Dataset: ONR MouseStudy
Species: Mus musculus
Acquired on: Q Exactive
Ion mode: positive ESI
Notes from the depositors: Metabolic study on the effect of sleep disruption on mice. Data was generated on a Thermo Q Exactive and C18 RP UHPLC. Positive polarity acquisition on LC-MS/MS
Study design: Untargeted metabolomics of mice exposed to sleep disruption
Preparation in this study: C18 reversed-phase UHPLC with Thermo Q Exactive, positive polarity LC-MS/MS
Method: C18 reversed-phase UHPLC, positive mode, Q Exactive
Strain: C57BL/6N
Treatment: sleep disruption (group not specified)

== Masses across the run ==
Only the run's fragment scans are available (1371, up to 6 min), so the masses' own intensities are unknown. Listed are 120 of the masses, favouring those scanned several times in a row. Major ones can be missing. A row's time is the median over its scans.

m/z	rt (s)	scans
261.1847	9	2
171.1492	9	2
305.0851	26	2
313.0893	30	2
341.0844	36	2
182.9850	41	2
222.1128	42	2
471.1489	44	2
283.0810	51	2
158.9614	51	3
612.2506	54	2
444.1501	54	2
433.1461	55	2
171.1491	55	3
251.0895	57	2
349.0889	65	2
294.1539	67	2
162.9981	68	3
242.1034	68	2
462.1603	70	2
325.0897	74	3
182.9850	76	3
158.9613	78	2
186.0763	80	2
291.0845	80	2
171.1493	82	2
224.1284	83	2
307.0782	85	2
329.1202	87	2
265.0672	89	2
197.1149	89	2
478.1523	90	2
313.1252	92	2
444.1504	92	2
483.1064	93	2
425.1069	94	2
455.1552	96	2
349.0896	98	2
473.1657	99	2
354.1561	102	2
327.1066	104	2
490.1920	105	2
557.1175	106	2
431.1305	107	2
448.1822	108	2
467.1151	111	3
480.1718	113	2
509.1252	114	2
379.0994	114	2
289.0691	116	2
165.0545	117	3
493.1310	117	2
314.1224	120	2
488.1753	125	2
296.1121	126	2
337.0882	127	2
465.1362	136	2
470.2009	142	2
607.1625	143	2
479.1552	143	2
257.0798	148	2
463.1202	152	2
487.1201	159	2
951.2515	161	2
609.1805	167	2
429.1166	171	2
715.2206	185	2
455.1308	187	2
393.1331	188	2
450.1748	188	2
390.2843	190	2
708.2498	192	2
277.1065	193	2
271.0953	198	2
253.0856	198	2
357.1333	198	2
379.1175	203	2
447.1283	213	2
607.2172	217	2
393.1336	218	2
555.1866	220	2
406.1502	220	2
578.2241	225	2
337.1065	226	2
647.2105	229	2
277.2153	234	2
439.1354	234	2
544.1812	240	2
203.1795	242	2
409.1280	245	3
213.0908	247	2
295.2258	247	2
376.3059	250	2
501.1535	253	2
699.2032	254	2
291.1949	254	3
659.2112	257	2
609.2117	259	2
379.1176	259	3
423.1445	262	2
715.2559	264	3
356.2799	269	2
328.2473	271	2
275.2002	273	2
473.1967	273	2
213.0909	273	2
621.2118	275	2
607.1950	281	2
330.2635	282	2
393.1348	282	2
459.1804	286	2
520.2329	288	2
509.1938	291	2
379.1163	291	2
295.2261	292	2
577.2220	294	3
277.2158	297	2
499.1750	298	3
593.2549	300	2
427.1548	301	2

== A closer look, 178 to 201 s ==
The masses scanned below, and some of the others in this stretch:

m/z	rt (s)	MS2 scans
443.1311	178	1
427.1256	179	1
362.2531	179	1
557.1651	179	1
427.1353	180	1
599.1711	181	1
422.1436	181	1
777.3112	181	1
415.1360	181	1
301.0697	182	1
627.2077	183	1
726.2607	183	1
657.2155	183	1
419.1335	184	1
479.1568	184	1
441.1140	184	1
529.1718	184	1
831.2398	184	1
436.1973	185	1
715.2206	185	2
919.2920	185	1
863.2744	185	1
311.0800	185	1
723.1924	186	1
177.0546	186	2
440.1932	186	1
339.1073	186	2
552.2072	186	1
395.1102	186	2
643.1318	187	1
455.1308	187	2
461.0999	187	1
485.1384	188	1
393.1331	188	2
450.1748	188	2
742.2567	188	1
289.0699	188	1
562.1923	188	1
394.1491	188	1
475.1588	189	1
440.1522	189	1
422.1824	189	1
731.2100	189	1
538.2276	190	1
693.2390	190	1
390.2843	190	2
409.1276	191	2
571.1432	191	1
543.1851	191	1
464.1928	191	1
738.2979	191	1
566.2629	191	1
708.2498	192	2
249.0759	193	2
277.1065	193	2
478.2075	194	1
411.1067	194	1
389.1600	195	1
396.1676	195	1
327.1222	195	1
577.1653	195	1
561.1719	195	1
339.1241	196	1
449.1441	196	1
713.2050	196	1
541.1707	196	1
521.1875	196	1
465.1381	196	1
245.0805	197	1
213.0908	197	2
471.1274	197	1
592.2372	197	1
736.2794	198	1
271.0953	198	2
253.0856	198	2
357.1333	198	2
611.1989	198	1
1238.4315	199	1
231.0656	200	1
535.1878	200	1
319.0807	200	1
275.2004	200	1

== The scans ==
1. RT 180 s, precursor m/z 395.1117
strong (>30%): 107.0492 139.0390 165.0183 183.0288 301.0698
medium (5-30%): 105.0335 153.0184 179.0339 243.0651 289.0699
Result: C22H19O7+; most likely C22H18O7 as [M+H]+. No structure assigned. Estimated probability 0.97.
Chance of each structure for C22H18O7 [M+H]+:
11% O=C1c2c(O)cc(O)c(Cc3ccccc3O)c2OC(c2ccc(O)cc2)C1O (in silico)
4% Gericudranin E, O=C1c2c(cc(O)c(Cc3ccc(O)cc3)c2O)OC(c2ccc(O)cc2)C1O
3% O=C1c2c(cc(O)c(Cc3ccccc3O)c2O)OC(c2ccc(O)cc2)C1O (in silico)
82% none of these
Fragment ions:
m/z 301.0698 C16H13O6+
m/z 289.0699 C15H13O6+
m/z 243.0651 C14H11O4+
m/z 183.0288 C8H7O5+
m/z 179.0339 C9H7O4+
m/z 165.0183 C8H5O4+
m/z 153.0184 C7H5O4+
m/z 139.0390 C7H7O3+
m/z 107.0492 C7H7O+
m/z 105.0335 C7H5O+

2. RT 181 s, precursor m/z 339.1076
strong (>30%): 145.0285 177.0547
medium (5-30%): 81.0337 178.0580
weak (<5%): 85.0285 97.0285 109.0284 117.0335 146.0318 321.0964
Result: [M+H-H2O]+ of C16H20O9; a weak lead is HY-N2723, COc1cc(C=CC(=O)OCC2OC(O)C(O)C(O)C2O)ccc1O or something close to it. Estimated probability 0.51. Likely class: Cinnamic acids and derivatives.
Chance of each structure for C16H20O9 [M+H-H2O]+:
19% HY-N2723, COc1cc(C=CC(=O)OCC2OC(O)C(O)C(O)C2O)ccc1O
14% Feruloyl Hexoside, COc1cc(C=CC(=O)OC2OC(CO)C(O)C(O)C2O)ccc1O
67% none of these
Fragment ions:
m/z 321.0964 C16H17O7+
m/z 177.0547 C10H9O3+
m/z 145.0285 C9H5O2+
m/z 97.0285 C5H5O2+
m/z 81.0337 C5H5O+

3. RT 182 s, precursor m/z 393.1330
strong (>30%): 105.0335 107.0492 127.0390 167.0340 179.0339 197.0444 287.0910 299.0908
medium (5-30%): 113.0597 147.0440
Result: C23H21O6+; most likely C23H20O6 as [M+H]+. No structure assigned. Estimated probability 0.90. Likely class: Diarylheptanoids.
Chance of each structure for C23H20O6 [M+H]+:
17% COc1cc(O)c(Cc2ccccc2O)c(O)c1C(=O)C=Cc1ccc(O)cc1
14% methylphelligrin A, COc1cc2c(c(O)c1Cc1ccccc1O)C(=O)CC(c1ccc(O)cc1)O2
11% Methylphelligrin B, COc1cc(O)c2c(c1Cc1ccccc1O)OC(c1ccc(O)cc1)CC2=O
10% COc1cc(O)c(Cc2ccccc2O)c2c1C(=O)CC(c1ccc(O)cc1)O2 (in silico)
48% none of these
Fragment ions:
m/z 299.0908 C17H15O5+
m/z 287.0910 C16H15O5+
m/z 197.0444 C9H9O5+
m/z 179.0339 C9H7O4+
m/z 167.0340 C8H7O4+
m/z 127.0390 C6H7O3+
m/z 113.0597 C6H9O2+
m/z 107.0492 C7H7O+
m/z 105.0335 C7H5O+

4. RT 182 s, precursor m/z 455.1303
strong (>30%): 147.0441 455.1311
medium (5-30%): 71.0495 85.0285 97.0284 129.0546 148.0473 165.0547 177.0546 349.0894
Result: C22H24NaO9+; most likely C22H24O9 as [M+Na]+. No structure assigned. Estimated probability 0.95.
Fragment ions:
m/z 455.1311 precursor
m/z 349.0894 C15H18NaO8+
m/z 177.0546 C10H9O3+
m/z 165.0547 C9H9O3+
m/z 129.0546 C6H9O3+
m/z 97.0284 C5H5O2+
m/z 85.0285 C4H5O2+
m/z 71.0495 C4H7O+

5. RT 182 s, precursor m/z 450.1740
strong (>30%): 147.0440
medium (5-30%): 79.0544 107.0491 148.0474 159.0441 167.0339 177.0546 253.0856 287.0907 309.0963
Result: Elutes with scan 4, and the two masses fit one molecule, C22H24O9, as [M+Na]+ there and [M+NH4]+ here. So this ion is probably C22H28NO9+.
Fragment ions:
m/z 309.0963 C15H17O7+
m/z 287.0907 C16H15O5+
m/z 253.0856 C16H13O3+
m/z 177.0546 C10H9O3+
m/z 167.0339 C8H7O4+
m/z 159.0441 C10H7O2+
m/z 107.0491 C7H7O+
m/z 79.0544 C6H7+

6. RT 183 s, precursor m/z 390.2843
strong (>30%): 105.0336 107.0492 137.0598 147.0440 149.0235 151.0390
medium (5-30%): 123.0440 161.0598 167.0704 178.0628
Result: Ion formula probably C20H40NO6+. This scan alone may not settle the call. Estimated probability 0.71.
Fragment ions:
m/z 178.0628 C10H10O3+•
m/z 167.0704 C9H11O3+
m/z 161.0598 C10H9O2+
m/z 151.0390 C8H7O3+
m/z 149.0235 C8H5O3+
m/z 137.0598 C8H9O2+
m/z 123.0440 C7H7O2+
m/z 107.0492 C7H7O+
m/z 105.0336 C7H5O+

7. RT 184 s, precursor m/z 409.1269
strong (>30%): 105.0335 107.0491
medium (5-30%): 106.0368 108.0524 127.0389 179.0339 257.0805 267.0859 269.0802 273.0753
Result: Ion formula probably C23H21O7+. Estimated probability 0.59. Likely class: Benzene and substituted derivatives.
Fragment ions:
m/z 273.0753 C15H13O5+
m/z 269.0802 C16H13O4+
m/z 267.0859 C13H15O6+
m/z 257.0805 C15H13O4+
m/z 179.0339 C9H7O4+
m/z 127.0389 C6H7O3+
m/z 107.0491 C7H7O+
m/z 105.0335 C7H5O+

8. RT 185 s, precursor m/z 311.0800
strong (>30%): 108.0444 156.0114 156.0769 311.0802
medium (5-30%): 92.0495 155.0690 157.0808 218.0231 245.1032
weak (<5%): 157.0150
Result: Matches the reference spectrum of Sulfadimethoxine. Formula C12H14N4O4S, ion [M+H]+, structure c1cc(N)ccc1S(=O)(=O)Nc1cc(OC)nc(OC)n1. Ambiguous: Sulfadoxine (COc1ncnc(NS(=O)(=O)c2ccc(N)cc2)c1OC) fits too.
Fragment ions:
m/z 311.0802 precursor
m/z 245.1032 C12H13N4O2+
m/z 218.0231 C6H8N3O4S+
m/z 156.0769 C6H10N3O2+
m/z 156.0114 C6H6NO2S+
m/z 108.0444 C6H6NO+
m/z 92.0495 C6H6N+

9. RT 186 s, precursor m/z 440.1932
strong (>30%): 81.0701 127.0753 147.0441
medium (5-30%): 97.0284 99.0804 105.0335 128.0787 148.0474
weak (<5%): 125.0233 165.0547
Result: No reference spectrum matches. Formula candidates: C21H30NO9+ 0.10. Low-mass fragments fit 81.0701 C6H9+.

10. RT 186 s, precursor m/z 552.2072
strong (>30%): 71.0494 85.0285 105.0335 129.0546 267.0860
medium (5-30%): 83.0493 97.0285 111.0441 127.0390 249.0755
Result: C26H34NO12+; most likely C26H30O12 as [M+NH4]+. No structure assigned. Estimated probability 0.76.
Fragment ions:
m/z 267.0860 C13H15O6+
m/z 249.0755 C13H13O5+
m/z 129.0546 C6H9O3+
m/z 127.0390 C6H7O3+
m/z 111.0441 C6H7O2+
m/z 105.0335 C7H5O+
m/z 97.0285 C5H5O2+
m/z 85.0285 C4H5O2+
m/z 83.0493 C5H7O+
m/z 71.0494 C4H7O+

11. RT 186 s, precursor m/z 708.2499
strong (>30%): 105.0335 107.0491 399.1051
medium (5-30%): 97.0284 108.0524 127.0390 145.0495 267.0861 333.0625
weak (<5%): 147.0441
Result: C33H42NO16+; most likely C33H38O16 as [M+NH4]+. No structure assigned. Estimated probability 0.94.
Fragment ions:
m/z 399.1051 C21H19O8+
m/z 267.0861 C13H15O6+
m/z 145.0495 C6H9O4+
m/z 127.0390 C6H7O3+
m/z 107.0491 C7H7O+
m/z 105.0335 C7H5O+
m/z 97.0284 C5H5O2+

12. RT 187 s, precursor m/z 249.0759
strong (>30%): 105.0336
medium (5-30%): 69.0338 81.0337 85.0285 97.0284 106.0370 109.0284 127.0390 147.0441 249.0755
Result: Composition C13H13O5+; not identified further. Estimated probability 1.00.
Chance of each structure:
12% O=C(OC1C2OCC(O2)C2OC21)c1ccccc1 as [M+H]+
12% O=C(OC1COC2C(=O)COC12)c1ccccc1 as [M+H]+
5% O=C(OC1C(O)C2COC(O2)C1O)c1ccccc1 as [M+H-H2O]+
3% O=C(OC1C2COC(O2)C2OC12)c1ccccc1 as [M+H]+ (in silico)
68% none of these
Fragment ions:
m/z 249.0755 precursor
m/z 127.0390 C6H7O3+
m/z 109.0284 C6H5O2+
m/z 105.0336 C7H5O+
m/z 97.0284 C5H5O2+
m/z 85.0285 C4H5O2+
m/z 81.0337 C5H5O+
m/z 69.0338 C4H5O+

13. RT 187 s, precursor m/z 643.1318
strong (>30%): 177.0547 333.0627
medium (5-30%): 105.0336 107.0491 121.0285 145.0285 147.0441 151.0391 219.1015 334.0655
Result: Comes out with scan 8, and the two masses fit one molecule, C12H14N4O4S, as [M+H]+ there and [2M+Na]+ here. [2M+Na]+ of C12H14N4O4S; a weak lead is Sulfadimethoxine, COc1cc(NS(=O)(=O)c2ccc(N)cc2)nc(OC)n1 or something close to it. Another ion of the same compound would help confirm this. Estimated probability 0.60.
Fragment ions:
m/z 121.0285 C7H5O2+
m/z 107.0491 C7H7O+
m/z 105.0336 C7H5O+

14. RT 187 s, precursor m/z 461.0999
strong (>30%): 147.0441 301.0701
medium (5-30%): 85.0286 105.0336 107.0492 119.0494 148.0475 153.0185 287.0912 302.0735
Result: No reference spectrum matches. Formula candidates: C29H17O6+ 0.11. Low-mass fragments fit 85.0286 C4H5O2+.

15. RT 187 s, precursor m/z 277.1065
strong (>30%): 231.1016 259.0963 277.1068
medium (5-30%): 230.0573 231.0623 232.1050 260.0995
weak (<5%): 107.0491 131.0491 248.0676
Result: C15H17O5+; most likely C15H16O5 as [M+H]+. No structure assigned. Estimated probability 0.96.
Chance of each structure for C15H16O5 [M+H]+:
17% Ascochitine, CCC(C)c1occ2c(O)c(C(=O)O)c(=O)cc-2c1C
11% CCCc1cc(=O)c2c(CC(=O)O)cc(OC)cc2o1 (in silico)
3% CCC(O)C=CC1=CC2=CC(=O)C(C)(O)C(=O)C2=CO1 (in silico)
69% none of these
Fragment ions:
m/z 277.1068 precursor
m/z 259.0963 C15H15O4+
m/z 231.1016 C14H15O3+
m/z 230.0573 C13H10O4+•
m/z 131.0491 C9H7O+
m/z 107.0491 C7H7O+

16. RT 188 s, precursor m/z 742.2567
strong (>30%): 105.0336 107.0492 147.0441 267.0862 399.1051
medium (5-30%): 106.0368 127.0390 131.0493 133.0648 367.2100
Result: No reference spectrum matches. Formula: undetermined.

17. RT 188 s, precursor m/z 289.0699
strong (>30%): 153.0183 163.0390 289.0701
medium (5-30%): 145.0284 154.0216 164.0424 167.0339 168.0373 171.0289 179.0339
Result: Neutral formula C15H12O6 ([M+H]+); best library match Eriodictyol, SMILES O=C1CC(c2ccc(O)c(O)c2)Oc2cc(O)cc(O)c21. The isomer 3-(3,4-Dihydroxyphenyl)-1-(2,4,6-trihydroxyphenyl)prop-2-en-1-one (O=C(C=Cc1ccc(O)c(O)c1)c1c(O)cc(O)cc1O) fits about as well. Compound class: Flavonoids.
Fragment ions:
m/z 289.0701 precursor
m/z 179.0339 C9H7O4+
m/z 171.0289 C7H7O5+
m/z 163.0390 C9H7O3+
m/z 153.0183 C7H5O4+
m/z 145.0284 C9H5O2+

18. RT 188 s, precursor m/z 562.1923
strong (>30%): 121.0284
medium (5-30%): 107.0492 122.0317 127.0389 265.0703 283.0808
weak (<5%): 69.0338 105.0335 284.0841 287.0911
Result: C27H32NO12+; most likely C27H28O12 as [M+NH4]+. No structure assigned. Estimated probability 0.93.
Fragment ions:
m/z 283.0808 C13H15O7+
m/z 265.0703 C13H13O6+
m/z 127.0389 C6H7O3+
m/z 121.0284 C7H5O2+
m/z 107.0492 C7H7O+

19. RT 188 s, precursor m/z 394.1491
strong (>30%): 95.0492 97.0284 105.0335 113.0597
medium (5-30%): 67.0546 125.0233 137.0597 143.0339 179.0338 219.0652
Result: Ion formula probably C19H24NO8+. Estimated probability 0.66.
Fragment ions:
m/z 219.0652 C12H11O4+
m/z 179.0338 C9H7O4+
m/z 143.0339 C6H7O4+
m/z 137.0597 C8H9O2+
m/z 125.0233 C6H5O3+
m/z 113.0597 C6H9O2+
m/z 105.0335 C7H5O+
m/z 97.0284 C5H5O2+
m/z 95.0492 C6H7O+
m/z 67.0546 C5H7+

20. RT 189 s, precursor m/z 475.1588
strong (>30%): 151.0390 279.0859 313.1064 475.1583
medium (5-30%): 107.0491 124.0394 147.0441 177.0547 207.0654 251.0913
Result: C24H27O10+; most likely C24H26O10 as [M+H]+. No structure assigned. Estimated probability 0.74.
Fragment ions:
m/z 475.1583 precursor
m/z 313.1064 C18H17O5+
m/z 279.0859 C14H15O6+
m/z 251.0913 C13H15O5+
m/z 207.0654 C11H11O4+
m/z 177.0547 C10H9O3+
m/z 151.0390 C8H7O3+
m/z 107.0491 C7H7O+

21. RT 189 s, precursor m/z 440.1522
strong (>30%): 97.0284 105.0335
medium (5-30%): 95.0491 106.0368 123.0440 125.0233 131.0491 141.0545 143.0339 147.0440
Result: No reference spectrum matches. Formula candidates: C18H27NNaO10+ 0.16.

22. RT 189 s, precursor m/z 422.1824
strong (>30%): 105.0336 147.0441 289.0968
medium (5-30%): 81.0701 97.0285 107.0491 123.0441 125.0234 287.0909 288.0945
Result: Ion formula probably C22H24N5O4+. Estimated probability 0.59.
Fragment ions:
m/z 289.0968 C18H13N2O2+
m/z 125.0234 C6H5O3+
m/z 123.0441 C7H7O2+
m/z 107.0491 C7H7O+
m/z 105.0336 C7H5O+
m/z 97.0285 C5H5O2+
m/z 81.0701 C6H9+

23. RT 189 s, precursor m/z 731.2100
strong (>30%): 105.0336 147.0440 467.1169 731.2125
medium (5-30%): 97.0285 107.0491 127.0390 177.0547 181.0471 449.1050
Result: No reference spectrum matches. Formula: undetermined.

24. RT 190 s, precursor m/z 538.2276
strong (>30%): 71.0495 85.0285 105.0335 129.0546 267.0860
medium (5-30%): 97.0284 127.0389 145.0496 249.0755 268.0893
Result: C26H36NO11+; most likely C26H32O11 as [M+NH4]+. No structure assigned. Estimated probability 1.00.
Fragment ions:
m/z 267.0860 C13H15O6+
m/z 249.0755 C13H13O5+
m/z 145.0496 C6H9O4+
m/z 129.0546 C6H9O3+
m/z 127.0389 C6H7O3+
m/z 105.0335 C7H5O+
m/z 97.0284 C5H5O2+
m/z 85.0285 C4H5O2+
m/z 71.0495 C4H7O+

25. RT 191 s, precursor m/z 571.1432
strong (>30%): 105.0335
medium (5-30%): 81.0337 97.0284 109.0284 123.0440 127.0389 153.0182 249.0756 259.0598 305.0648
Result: Ion formula probably C28H27O13+. Estimated probability 0.83.
Fragment ions:
m/z 305.0648 C15H13O7+
m/z 259.0598 C14H11O5+
m/z 249.0756 C13H13O5+
m/z 153.0182 C7H5O4+
m/z 127.0389 C6H7O3+
m/z 123.0440 C7H7O2+
m/z 109.0284 C6H5O2+
m/z 105.0335 C7H5O+
m/z 97.0284 C5H5O2+
m/z 81.0337 C5H5O+

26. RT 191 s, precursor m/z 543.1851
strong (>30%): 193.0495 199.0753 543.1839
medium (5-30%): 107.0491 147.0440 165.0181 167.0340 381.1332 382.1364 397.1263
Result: Elutes with scan 24, and the two masses fit one molecule, C26H32O11, as [M+NH4]+ there and [M+Na]+ here. That would make the ion C26H32NaO11+.
Fragment ions:
m/z 543.1839 precursor
m/z 397.1263 C20H22NaO7+
m/z 199.0753 C13H11O2+
m/z 193.0495 C10H9O4+
m/z 167.0340 C8H7O4+
m/z 165.0181 C8H5O4+
m/z 107.0491 C7H7O+

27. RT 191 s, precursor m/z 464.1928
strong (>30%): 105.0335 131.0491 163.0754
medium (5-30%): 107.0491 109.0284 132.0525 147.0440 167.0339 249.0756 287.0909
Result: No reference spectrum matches. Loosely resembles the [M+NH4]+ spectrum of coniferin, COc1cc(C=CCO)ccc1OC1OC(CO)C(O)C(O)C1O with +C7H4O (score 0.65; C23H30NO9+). Formula: undetermined.

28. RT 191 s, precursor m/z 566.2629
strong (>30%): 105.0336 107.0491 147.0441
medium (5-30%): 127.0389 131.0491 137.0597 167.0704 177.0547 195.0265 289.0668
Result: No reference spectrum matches. Formula: undetermined.

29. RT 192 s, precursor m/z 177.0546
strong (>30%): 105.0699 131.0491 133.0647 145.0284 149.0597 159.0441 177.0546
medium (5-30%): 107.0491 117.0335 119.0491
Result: Composition C10H9O3+; not identified further. Estimated probability 1.00.
Fragment ions:
m/z 177.0546 precursor
m/z 159.0441 C10H7O2+
m/z 149.0597 C9H9O2+
m/z 145.0284 C9H5O2+
m/z 133.0647 C9H9O+
m/z 131.0491 C9H7O+
m/z 119.0491 C8H7O+
m/z 117.0335 C8H5O+
m/z 107.0491 C7H7O+
m/z 105.0699 C8H9+

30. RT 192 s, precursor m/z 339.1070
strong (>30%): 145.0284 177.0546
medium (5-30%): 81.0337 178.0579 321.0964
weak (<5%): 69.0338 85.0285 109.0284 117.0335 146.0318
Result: Composition C16H19O8+; not identified further. Estimated probability 1.00. Likely class: Cinnamic acids and derivatives.
Fragment ions:
m/z 321.0964 C16H17O7+
m/z 177.0546 C10H9O3+
m/z 145.0284 C9H5O2+
m/z 109.0284 C6H5O2+
m/z 81.0337 C5H5O+

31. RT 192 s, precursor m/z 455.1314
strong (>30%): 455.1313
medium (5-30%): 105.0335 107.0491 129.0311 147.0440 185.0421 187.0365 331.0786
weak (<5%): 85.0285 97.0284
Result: C22H24NaO9+; most likely C22H24O9 as [M+Na]+. No structure assigned. Estimated probability 0.79.
Chance of each structure for C22H24O9 [M+Na]+:
14% Trichocarposide, O=C(C=Cc1ccc(O)cc1)OCC1OC(Oc2ccccc2CO)C(O)C(O)C1O
5% Populoside b, O=C(C=Cc1ccc(O)cc1)OCc1ccccc1OC1OC(CO)C(O)C(O)C1O
4% O=C(C=Cc1ccc(O)cc1)OC1C(O)C(CO)OC(Oc2ccccc2CO)C1O
77% none of these
Fragment ions:
m/z 455.1313 precursor
m/z 331.0786 C15H16NaO7+
m/z 187.0365 C9H8NaO3+
m/z 185.0421 C6H10NaO5+
m/z 129.0311 C7H6NaO+
m/z 107.0491 C7H7O+
m/z 105.0335 C7H5O+
m/z 97.0284 C5H5O2+
m/z 85.0285 C4H5O2+

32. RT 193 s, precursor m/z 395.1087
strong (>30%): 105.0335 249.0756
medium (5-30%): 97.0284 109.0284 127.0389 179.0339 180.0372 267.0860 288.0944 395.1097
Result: C20H20NaO7+; most likely C20H20O7 as [M+Na]+. No structure assigned. This scan alone may not settle the call. Estimated probability 0.77.
Fragment ions:
m/z 395.1097 precursor
m/z 267.0860 C13H15O6+
m/z 249.0756 C13H13O5+
m/z 179.0339 C9H7O4+
m/z 127.0389 C6H7O3+
m/z 109.0284 C6H5O2+
m/z 105.0335 C7H5O+
m/z 97.0284 C5H5O2+

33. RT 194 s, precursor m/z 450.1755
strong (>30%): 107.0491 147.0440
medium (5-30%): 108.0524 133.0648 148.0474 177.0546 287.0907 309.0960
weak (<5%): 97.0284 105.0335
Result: Appears at about the same time as scan 4, and the two masses fit one molecule, C22H24O9, as [M+Na]+ there and [M+NH4]+ here. [M+NH4]+ of C22H24O9; a weak lead is O=C(C=Cc1ccc(O)cc1)OC1C(Oc2ccccc2CO)OC(CO)C(O)C1O or something close to it. Estimated probability 0.50. Likely class: Cinnamic acids and derivatives.
Fragment ions:
m/z 309.0960 C15H17O7+
m/z 287.0907 C16H15O5+
m/z 177.0546 C10H9O3+
m/z 133.0648 C9H9O+
m/z 107.0491 C7H7O+
m/z 105.0335 C7H5O+
m/z 97.0284 C5H5O2+

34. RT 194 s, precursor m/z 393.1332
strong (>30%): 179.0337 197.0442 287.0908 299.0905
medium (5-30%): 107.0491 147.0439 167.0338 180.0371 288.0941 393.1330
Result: C23H21O6+; most likely C23H20O6 as [M+H]+. No structure assigned. Estimated probability 0.99. Likely class: Diarylheptanoids.
Chance of each structure for C23H20O6 [M+H]+:
17% COc1cc(O)c(Cc2ccccc2O)c(O)c1C(=O)C=Cc1ccc(O)cc1
14% methylphelligrin A, COc1cc2c(c(O)c1Cc1ccccc1O)C(=O)CC(c1ccc(O)cc1)O2
11% Methylphelligrin B, COc1cc(O)c2c(c1Cc1ccccc1O)OC(c1ccc(O)cc1)CC2=O
10% COc1cc(O)c(Cc2ccccc2O)c2c1C(=O)CC(c1ccc(O)cc1)O2 (in silico)
48% none of these
Fragment ions:
m/z 393.1330 precursor
m/z 299.0905 C17H15O5+
m/z 287.0908 C16H15O5+
m/z 197.0442 C9H9O5+
m/z 179.0337 C9H7O4+
m/z 167.0338 C8H7O4+
m/z 107.0491 C7H7O+

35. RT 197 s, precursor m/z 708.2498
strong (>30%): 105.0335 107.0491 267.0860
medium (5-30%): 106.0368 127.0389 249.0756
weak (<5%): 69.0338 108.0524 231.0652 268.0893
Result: C33H42NO16+; most likely C33H38O16 as [M+NH4]+. No structure assigned. Estimated probability 0.98. Likely class: Organooxygen compounds.
Fragment ions:
m/z 267.0860 C13H15O6+
m/z 249.0756 C13H13O5+
m/z 231.0652 C13H11O4+
m/z 127.0389 C6H7O3+
m/z 107.0491 C7H7O+
m/z 105.0335 C7H5O+
m/z 69.0338 C4H5O+

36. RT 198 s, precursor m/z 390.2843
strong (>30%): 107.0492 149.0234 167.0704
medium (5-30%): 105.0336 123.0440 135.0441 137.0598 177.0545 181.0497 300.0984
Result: Ion formula probably C20H40NO6+. Another ion of the same compound would help confirm this. Estimated probability 0.63.
Fragment ions:
m/z 181.0497 C9H9O4+
m/z 177.0545 C10H9O3+
m/z 167.0704 C9H11O3+
m/z 149.0234 C8H5O3+
m/z 137.0598 C8H9O2+
m/z 135.0441 C8H7O2+
m/z 123.0440 C7H7O2+
m/z 107.0492 C7H7O+
m/z 105.0336 C7H5O+

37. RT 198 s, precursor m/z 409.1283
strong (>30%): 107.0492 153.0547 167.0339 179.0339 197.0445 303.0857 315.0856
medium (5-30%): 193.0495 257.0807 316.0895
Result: C23H21O7+; most likely C23H20O7 as [M+H]+. No structure assigned. Estimated probability 0.97. Likely class: Diarylheptanoids.
Fragment ions:
m/z 315.0856 C17H15O6+
m/z 303.0857 C16H15O6+
m/z 257.0807 C15H13O4+
m/z 197.0445 C9H9O5+
m/z 193.0495 C10H9O4+
m/z 179.0339 C9H7O4+
m/z 167.0339 C8H7O4+
m/z 153.0547 C8H9O3+
m/z 107.0492 C7H7O+

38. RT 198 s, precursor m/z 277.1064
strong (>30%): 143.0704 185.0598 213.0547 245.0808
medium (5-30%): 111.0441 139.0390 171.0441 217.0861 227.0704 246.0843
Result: C15H17O5+; most likely C15H16O5 as [M+H]+. No structure assigned. Estimated probability 0.97.
Chance of each structure for C15H16O5 [M+H]+:
13% 9a-hydroxy-1,4a-dimethoxy-4,9-dihydroxanthen-3-one, COC1=CC(=O)CC2(OC)Oc3ccccc3CC12O
87% none of these
Fragment ions:
m/z 245.0808 C14H13O4+
m/z 227.0704 C14H11O3+
m/z 217.0861 C13H13O3+
m/z 213.0547 C13H9O3+
m/z 185.0598 C12H9O2+
m/z 171.0441 C11H7O2+
m/z 143.0704 C7H11O3+
m/z 139.0390 C7H7O3+
m/z 111.0441 C6H7O2+

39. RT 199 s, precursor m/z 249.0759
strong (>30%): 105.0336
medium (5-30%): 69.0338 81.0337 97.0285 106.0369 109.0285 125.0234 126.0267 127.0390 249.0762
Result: Composition C13H13O5+; not identified further. Estimated probability 1.00.
Chance of each structure:
12% O=C(OC1C2OCC(O2)C2OC21)c1ccccc1 as [M+H]+
12% O=C(OC1COC2C(=O)COC12)c1ccccc1 as [M+H]+
5% O=C(OC1C(O)C2COC(O2)C1O)c1ccccc1 as [M+H-H2O]+
3% O=C(OC1C2COC(O2)C2OC12)c1ccccc1 as [M+H]+ (in silico)
68% none of these
Fragment ions:
m/z 249.0762 precursor
m/z 127.0390 C6H7O3+
m/z 125.0234 C6H5O3+
m/z 109.0285 C6H5O2+
m/z 105.0336 C7H5O+
m/z 97.0285 C5H5O2+
m/z 81.0337 C5H5O+
m/z 69.0338 C4H5O+

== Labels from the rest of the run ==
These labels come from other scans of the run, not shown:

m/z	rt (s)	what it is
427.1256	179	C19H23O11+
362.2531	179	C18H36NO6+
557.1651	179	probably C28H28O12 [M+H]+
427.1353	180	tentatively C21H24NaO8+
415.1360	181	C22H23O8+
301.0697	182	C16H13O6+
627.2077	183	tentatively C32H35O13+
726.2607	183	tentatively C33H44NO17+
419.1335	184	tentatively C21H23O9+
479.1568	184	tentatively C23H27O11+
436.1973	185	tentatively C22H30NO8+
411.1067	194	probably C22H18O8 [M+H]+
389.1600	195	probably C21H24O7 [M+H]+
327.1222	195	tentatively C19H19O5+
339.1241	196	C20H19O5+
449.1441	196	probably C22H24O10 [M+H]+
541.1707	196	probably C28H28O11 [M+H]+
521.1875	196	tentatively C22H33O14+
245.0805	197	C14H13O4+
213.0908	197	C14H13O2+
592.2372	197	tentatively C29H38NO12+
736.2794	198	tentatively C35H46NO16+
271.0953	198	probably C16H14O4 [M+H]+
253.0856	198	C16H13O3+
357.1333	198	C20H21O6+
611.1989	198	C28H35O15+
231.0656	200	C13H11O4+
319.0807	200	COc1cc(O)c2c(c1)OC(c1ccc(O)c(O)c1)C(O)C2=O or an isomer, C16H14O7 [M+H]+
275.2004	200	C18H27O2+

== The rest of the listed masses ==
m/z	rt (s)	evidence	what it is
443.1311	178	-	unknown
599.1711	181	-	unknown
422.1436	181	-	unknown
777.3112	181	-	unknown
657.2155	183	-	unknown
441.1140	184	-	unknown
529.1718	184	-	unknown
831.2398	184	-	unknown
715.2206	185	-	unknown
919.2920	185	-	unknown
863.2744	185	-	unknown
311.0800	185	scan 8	putatively Sulfadimethoxine or an isomer, C12H14N4O4S [M+H]+, often an added standard
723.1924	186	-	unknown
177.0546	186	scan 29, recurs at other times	C10H9O3+ (perhaps background, or a peak's tail)
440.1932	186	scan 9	unknown
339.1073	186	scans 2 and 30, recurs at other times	tentatively HY-N2723 or an isomer, C16H20O9 [M+H-H2O]+ (perhaps background, or a peak's tail)
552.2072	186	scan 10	probably C26H30O12 [M+NH4]+
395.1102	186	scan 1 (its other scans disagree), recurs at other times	probably C22H18O7 [M+H]+ (perhaps background, or a peak's tail)
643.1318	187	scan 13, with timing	probably [2M+Na]+ of the molecule that gives 311.0800 (putatively Sulfadimethoxine or an isomer), often an added standard
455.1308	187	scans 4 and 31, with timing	probably [M+Na]+ of the molecule that gives 450.1748 (C22H24O9)
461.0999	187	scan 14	unknown
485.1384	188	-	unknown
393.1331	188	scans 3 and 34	probably C23H20O6 [M+H]+
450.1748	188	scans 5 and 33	tentatively O=C(C=Cc1ccc(O)cc1)OC1C(Oc2ccccc2CO)OC(CO)C(O)C1O or an isomer, C22H24O9 [M+NH4]+
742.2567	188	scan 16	unknown
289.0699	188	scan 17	putatively Eriodictyol or an isomer, C15H12O6 [M+H]+
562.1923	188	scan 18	probably C27H28O12 [M+NH4]+
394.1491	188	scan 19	tentatively C19H24NO8+
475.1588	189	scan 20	probably C24H26O10 [M+H]+
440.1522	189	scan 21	unknown
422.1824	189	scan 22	tentatively C22H24N5O4+
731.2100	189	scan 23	unknown
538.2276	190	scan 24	probably C26H32O11 [M+NH4]+
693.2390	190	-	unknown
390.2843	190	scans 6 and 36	tentatively C20H40NO6+
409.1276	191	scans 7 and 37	probably C23H20O7 [M+H]+
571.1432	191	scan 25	tentatively C28H27O13+
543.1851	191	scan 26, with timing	probably [M+Na]+ of the molecule that gives 538.2276 (C26H32O11)
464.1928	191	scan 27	unknown
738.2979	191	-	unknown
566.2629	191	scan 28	unknown
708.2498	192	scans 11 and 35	probably C33H38O16 [M+NH4]+
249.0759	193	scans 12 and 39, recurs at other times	C13H13O5+ (perhaps background, or a peak's tail)
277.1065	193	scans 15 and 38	probably C15H16O5 [M+H]+
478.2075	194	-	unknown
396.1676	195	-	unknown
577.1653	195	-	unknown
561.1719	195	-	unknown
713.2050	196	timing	probably [M+Na]+ of the molecule that gives 708.2498 (C33H38O16)
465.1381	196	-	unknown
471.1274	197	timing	probably [M+Na]+ of the molecule that gives 449.1441 (C22H24O10)
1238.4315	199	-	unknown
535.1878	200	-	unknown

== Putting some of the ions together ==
- At 185 s, 2 masses probably come from one molecule, putatively Sulfadimethoxine or an isomer (C12H14N4O4S), often an added standard: 311.0800 [M+H]+ and 643.1318 [2M+Na]+.
- At 188 s, 2 masses probably come from one molecule, tentatively O=C(C=Cc1ccc(O)cc1)OC1C(Oc2ccccc2CO)OC(CO)C(O)C1O or an isomer (C22H24O9): 450.1748 [M+NH4]+ and 455.1308 [M+Na]+.
- At 190 s, 2 masses probably come from one molecule, C26H32O11: 538.2276 [M+NH4]+ and 543.1851 [M+Na]+.
- At 192 s, 2 masses probably come from one molecule, C33H38O16: 708.2498 [M+NH4]+ and 713.2050 [M+Na]+.
- At 196 s, 2 masses probably come from one molecule, C22H24O10: 449.1441 [M+H]+ and 471.1274 [M+Na]+.